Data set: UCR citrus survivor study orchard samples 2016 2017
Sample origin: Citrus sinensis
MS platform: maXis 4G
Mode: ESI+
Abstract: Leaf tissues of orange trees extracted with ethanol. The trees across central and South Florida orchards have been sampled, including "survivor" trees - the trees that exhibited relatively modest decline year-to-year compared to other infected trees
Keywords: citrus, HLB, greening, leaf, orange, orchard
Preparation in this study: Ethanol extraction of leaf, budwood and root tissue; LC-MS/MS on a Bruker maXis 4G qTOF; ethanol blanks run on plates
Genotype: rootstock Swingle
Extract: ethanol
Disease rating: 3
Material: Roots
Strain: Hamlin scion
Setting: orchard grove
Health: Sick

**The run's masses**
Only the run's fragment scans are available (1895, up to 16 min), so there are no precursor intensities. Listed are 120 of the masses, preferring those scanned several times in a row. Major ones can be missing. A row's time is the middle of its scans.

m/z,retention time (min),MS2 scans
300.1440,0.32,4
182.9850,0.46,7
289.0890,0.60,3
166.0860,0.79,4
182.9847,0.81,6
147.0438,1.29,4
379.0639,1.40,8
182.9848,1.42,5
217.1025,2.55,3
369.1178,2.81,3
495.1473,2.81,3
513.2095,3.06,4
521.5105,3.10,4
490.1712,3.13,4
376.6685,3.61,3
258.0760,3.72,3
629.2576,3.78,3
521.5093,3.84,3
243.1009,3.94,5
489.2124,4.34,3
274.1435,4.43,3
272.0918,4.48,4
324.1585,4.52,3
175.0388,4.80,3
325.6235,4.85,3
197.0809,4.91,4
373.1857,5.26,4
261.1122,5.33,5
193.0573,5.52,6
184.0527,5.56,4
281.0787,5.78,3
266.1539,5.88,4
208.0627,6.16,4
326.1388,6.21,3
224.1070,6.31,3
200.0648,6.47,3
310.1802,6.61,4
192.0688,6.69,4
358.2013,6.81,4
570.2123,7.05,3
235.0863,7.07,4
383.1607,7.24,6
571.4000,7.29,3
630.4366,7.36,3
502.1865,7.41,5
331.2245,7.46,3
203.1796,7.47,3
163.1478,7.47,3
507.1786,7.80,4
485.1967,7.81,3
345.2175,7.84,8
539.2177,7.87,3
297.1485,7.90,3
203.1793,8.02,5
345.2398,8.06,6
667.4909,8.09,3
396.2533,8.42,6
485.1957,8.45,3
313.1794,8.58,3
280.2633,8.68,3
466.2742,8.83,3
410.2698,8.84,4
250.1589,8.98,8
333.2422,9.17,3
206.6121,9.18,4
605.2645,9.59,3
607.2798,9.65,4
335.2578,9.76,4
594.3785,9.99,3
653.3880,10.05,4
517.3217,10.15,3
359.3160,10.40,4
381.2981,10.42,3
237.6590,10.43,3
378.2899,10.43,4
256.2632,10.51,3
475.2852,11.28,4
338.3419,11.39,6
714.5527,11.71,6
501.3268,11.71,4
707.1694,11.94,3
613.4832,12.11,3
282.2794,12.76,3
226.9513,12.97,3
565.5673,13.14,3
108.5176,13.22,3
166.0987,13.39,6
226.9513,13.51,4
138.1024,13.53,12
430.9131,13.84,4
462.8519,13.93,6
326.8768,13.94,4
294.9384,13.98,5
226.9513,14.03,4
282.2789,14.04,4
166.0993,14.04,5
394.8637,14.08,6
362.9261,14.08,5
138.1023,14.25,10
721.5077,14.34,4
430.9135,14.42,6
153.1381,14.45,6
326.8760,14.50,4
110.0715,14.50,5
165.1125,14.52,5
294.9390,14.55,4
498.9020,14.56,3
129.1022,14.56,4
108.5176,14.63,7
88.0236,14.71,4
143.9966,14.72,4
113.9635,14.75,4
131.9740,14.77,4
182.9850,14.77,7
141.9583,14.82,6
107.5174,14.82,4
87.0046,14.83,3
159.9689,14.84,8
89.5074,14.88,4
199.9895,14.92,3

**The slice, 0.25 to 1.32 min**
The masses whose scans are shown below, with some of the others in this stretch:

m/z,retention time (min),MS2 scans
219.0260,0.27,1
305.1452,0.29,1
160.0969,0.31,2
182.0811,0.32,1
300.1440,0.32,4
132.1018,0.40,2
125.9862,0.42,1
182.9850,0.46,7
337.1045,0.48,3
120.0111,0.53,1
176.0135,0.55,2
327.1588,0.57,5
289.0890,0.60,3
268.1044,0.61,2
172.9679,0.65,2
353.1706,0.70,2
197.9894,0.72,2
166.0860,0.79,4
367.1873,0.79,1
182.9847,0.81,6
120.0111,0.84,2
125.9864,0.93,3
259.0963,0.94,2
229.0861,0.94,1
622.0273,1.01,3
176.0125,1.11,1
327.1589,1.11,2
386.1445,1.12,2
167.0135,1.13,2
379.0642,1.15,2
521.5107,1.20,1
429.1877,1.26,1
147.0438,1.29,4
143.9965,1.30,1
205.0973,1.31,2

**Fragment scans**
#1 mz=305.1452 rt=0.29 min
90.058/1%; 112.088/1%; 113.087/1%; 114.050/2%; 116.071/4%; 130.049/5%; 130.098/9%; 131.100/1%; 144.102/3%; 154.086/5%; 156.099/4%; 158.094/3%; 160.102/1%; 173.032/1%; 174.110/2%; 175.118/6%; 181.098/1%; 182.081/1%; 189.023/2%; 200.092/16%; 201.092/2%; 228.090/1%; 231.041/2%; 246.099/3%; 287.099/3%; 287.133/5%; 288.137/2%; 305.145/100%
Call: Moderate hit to Nopaline, N=C(N)NCCCC(NC(CCC(=O)O)C(=O)O)C(=O)O; C11H20N4O6 as [M+H]+. The formula is firmer than the structure.
Fragment ions:
305.145 C11H21N4O6+ precursor
287.133 C11H19N4O5+ (H2O lost)
200.092 C9H14NO4+
182.081 C9H12NO3+
181.098 C9H13N2O2+
175.118 C6H15N4O2+
154.086 C8H12NO2+
130.098 C5H12N3O+
130.049 C5H8NO3+
116.071 C5H10NO2+
112.088 C5H10N3+

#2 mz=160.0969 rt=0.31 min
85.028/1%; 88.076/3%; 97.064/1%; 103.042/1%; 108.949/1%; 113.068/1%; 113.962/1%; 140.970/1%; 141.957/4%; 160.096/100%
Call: Tentative composition C7H14NO3+.

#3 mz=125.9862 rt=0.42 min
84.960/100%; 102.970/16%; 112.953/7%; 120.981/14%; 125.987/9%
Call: Reads as calcium adduct ion (CaC3H4NO2+). (p = 0.65)

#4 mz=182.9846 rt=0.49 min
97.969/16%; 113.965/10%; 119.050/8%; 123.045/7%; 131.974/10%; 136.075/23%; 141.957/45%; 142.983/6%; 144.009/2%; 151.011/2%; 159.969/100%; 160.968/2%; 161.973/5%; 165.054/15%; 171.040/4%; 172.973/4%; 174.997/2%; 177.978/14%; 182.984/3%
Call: Likely inorganic or metal-containing ion. (p = 0.80)

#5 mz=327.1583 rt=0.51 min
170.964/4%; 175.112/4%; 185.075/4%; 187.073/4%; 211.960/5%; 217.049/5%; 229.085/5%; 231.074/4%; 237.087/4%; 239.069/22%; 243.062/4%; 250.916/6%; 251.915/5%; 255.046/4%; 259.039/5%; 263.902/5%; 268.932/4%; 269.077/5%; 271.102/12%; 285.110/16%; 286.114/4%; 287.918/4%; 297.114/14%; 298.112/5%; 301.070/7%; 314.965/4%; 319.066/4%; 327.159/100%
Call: Ion C20H23O4+, likely [M+H]+ of C20H22O4; structure open.

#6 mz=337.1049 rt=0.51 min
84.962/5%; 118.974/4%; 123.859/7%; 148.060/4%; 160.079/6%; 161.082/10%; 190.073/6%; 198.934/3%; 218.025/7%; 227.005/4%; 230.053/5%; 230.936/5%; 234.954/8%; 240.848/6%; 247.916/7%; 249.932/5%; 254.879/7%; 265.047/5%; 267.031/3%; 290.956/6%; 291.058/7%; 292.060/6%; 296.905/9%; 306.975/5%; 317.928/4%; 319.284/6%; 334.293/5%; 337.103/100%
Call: Composition C18H18NaO5+; not identified further. This ion alone may not settle the call.

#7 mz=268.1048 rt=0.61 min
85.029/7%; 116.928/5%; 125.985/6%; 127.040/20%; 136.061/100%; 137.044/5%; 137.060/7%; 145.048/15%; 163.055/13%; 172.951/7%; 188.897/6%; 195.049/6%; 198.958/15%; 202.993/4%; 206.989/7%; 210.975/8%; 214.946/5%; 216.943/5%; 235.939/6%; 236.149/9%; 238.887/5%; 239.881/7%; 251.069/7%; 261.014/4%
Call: [M+H]+ of C10H13N5O4; probably Adenosine, Nc1ncnc2c1ncn2C1OC(CO)C(O)C1O or a near isomer. This scan alone may not settle the call. (p = 0.75).
Fragment ions:
127.040 C6H7O3+
85.029 C4H5O2+
Chance of each structure for C10H13N5O4 [M+H]+:
Adenosine, Nc1ncnc2c1ncn2C1OC(CO)C(O)C1O: 40%
other: 60%

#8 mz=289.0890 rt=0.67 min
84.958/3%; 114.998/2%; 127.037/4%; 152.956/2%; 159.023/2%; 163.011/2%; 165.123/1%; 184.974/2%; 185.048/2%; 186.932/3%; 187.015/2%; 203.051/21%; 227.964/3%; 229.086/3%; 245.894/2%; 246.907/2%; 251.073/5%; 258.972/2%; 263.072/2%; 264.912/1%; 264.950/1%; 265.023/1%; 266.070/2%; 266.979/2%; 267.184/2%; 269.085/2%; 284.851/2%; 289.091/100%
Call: Ion C10H18NaO8+, likely [M+Na]+ of C10H18O8; structure open. This scan alone may not settle the call. (p = 0.91).
Fragment ions:
289.091 C10H18NaO8+ precursor
263.072 C8H16NaO8+ (C2H2 lost)
251.073 C7H16NaO8+ (C3H2 lost)
203.051 C6H12NaO6+ (C4H6O2 lost)
127.037 C4H8NaO3+
Chance of each structure for C10H18O8 [M+Na]+:
CC(C)(OC1OC(CO)C(O)C(O)C1O)C(=O)O: 17%
other: 83%

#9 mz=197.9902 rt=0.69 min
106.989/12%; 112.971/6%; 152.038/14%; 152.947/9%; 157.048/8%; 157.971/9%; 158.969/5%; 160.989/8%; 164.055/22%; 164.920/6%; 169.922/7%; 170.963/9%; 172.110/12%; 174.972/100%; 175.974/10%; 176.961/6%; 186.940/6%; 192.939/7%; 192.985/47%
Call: Likely inorganic or metal-containing ion. This scan alone may not settle the call. (p = 0.68)

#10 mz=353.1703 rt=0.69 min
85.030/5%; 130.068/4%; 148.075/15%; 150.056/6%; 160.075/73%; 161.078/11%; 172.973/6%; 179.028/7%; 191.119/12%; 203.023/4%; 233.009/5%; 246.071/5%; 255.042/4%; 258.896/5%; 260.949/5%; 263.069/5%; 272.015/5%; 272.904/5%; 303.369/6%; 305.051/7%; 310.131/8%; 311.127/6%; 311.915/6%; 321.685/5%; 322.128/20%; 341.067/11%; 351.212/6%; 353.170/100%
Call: [M+H]+ of C17H24N2O6; a weak lead is CNCCc1c[nH]c2ccc(OC3OC(CO)C(O)C(O)C3O)cc12 or something close to it. This scan alone may not settle the call. (p = 0.57).
Fragment ions:
353.170 C17H25N2O6+ precursor
322.128 C16H20NO6+ (CH5N lost)
310.131 C15H20NO6+ (C2H5N lost)
191.119 C11H15N2O+
160.075 C10H10NO+
150.056 C8H8NO2+
148.075 C9H10NO+

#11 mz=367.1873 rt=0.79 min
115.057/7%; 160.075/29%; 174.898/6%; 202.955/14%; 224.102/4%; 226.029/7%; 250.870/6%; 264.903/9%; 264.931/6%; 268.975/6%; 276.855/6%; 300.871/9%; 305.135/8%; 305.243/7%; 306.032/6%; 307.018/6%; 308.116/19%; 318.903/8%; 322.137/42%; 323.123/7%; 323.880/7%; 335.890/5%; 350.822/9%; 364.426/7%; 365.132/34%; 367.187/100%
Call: Composition C18H27N2O6+; not identified further. This scan alone may not settle the call.

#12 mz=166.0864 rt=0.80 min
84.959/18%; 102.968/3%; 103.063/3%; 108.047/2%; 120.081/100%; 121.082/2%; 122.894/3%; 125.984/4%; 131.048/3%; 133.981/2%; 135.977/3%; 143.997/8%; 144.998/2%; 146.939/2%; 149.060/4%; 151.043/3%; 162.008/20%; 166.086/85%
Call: Ion C9H12NO2+, likely [M+H]+ of C9H11NO2; structure open. This scan alone may not settle the call. (p = 0.88).
Fragment ions:
166.086 C9H12NO2+ precursor
149.060 C9H9O2+ (NH3 lost)
120.081 C8H10N+ (CH2O2 lost)
Chance of each structure:
Cinnamic acid, O=C(O)C=Cc1ccccc1 as [M+NH4]+: 19%
Phenylalanine, NC(Cc1ccccc1)C(=O)O as [M+H]+: 6%
other: 75%

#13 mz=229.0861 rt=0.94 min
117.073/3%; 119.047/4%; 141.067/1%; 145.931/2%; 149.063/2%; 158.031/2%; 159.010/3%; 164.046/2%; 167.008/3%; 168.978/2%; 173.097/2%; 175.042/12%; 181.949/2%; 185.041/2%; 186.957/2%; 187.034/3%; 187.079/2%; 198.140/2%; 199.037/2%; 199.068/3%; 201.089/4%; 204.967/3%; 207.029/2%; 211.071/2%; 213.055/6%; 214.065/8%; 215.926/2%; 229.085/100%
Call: Composition C14H13O3+; not identified further.

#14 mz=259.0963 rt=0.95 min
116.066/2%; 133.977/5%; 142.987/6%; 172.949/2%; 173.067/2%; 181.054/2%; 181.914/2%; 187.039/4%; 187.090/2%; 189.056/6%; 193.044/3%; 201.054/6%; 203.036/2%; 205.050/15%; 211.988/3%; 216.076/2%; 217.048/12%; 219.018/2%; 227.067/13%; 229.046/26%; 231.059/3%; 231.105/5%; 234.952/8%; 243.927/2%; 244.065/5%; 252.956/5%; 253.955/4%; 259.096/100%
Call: Composition C15H15O4+; not identified further.

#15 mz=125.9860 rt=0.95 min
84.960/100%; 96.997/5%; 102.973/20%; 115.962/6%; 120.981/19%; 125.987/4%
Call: Reads as calcium adduct ion (CaC3H4NO2+). (p = 0.65)

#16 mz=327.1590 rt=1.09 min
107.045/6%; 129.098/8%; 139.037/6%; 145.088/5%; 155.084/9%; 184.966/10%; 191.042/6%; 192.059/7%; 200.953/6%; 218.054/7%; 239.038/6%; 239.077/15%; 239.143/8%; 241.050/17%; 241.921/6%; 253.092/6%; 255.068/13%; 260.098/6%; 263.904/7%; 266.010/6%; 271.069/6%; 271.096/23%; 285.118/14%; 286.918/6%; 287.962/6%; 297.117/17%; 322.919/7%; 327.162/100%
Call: Tentative composition C20H23O4+.

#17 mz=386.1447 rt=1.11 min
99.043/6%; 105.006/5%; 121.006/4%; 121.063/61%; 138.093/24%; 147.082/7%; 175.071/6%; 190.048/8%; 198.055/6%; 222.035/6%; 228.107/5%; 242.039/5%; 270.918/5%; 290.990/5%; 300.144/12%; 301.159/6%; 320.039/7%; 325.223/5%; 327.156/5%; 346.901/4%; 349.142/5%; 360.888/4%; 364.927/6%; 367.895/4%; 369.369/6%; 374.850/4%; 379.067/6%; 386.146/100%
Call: Composition C17H24NO9+; not identified further. This scan alone may not settle the call.

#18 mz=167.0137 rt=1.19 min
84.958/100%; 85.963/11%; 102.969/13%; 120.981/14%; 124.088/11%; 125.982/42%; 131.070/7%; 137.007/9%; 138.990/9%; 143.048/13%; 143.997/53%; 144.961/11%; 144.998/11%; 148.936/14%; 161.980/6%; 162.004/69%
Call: Reads as manganese adduct ion (MnC6H10NO+). (p = 0.63)

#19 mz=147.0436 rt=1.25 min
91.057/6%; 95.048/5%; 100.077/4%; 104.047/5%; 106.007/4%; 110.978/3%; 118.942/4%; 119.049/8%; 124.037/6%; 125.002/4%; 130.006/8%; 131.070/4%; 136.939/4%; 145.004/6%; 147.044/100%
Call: Tentative composition C9H7O2+.

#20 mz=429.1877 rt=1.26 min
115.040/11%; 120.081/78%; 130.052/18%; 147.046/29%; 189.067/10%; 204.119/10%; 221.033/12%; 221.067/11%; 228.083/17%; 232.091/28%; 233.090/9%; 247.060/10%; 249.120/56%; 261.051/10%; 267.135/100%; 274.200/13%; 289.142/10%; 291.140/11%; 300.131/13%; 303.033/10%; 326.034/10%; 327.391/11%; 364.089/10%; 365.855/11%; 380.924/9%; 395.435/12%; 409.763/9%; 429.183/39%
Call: Ion C19H29N2O9+, likely [M+H]+ of C19H28N2O9; structure open. This scan alone may not settle the call. (p = 0.79).
Fragment ions:
429.183 C19H29N2O9+ precursor
289.142 C17H21O4+
267.135 C13H19N2O4+
233.090 C12H13N2O3+
189.067 C10H9N2O2+
120.081 C8H10N+
115.040 C5H7O3+

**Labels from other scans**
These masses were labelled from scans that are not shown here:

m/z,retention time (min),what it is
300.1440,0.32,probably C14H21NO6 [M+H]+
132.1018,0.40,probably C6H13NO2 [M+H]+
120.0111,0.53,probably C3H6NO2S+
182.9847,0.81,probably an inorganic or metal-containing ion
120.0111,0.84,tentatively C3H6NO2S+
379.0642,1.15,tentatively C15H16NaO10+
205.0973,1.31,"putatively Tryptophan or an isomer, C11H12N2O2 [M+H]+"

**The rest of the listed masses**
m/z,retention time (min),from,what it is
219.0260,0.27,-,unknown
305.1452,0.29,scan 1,"tentatively Nopaline or an isomer, C11H20N4O6 [M+H]+"
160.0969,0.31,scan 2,tentatively C7H14NO3+
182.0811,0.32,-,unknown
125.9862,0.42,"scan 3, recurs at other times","probably a calcium adduct ion (perhaps background, or a peak's tail)"
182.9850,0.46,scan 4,probably an inorganic or metal-containing ion
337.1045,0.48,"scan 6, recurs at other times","probably C18H18NaO5+ (perhaps background, or a peak's tail)"
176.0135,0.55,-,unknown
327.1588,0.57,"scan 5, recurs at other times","probably C20H22O4 [M+H]+ (perhaps background, or a peak's tail)"
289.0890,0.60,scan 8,probably C10H18O8 [M+Na]+
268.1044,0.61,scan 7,"likely Adenosine or an isomer, C10H13N5O4 [M+H]+"
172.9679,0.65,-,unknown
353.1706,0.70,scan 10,"tentatively CNCCc1c[nH]c2ccc(OC3OC(CO)C(O)C(O)C3O)cc12 or an isomer, C17H24N2O6 [M+H]+"
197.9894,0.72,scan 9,probably an inorganic or metal-containing ion
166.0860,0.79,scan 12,probably C9H11NO2 [M+H]+
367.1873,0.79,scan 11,probably C18H27N2O6+
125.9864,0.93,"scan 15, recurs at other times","probably a calcium adduct ion (perhaps background, or a peak's tail)"
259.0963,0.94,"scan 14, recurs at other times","probably C15H15O4+ (perhaps background, or a peak's tail)"
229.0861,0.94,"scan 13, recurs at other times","probably C14H13O3+ (perhaps background, or a peak's tail)"
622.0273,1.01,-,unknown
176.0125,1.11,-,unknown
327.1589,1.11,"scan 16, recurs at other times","tentatively C20H23O4+ (perhaps background, or a peak's tail)"
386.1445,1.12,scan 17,probably C17H24NO9+
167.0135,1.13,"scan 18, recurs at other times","probably a manganese adduct ion (perhaps background, or a peak's tail)"
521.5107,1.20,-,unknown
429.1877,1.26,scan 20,probably C19H28N2O9 [M+H]+
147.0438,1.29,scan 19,tentatively C9H7O2+
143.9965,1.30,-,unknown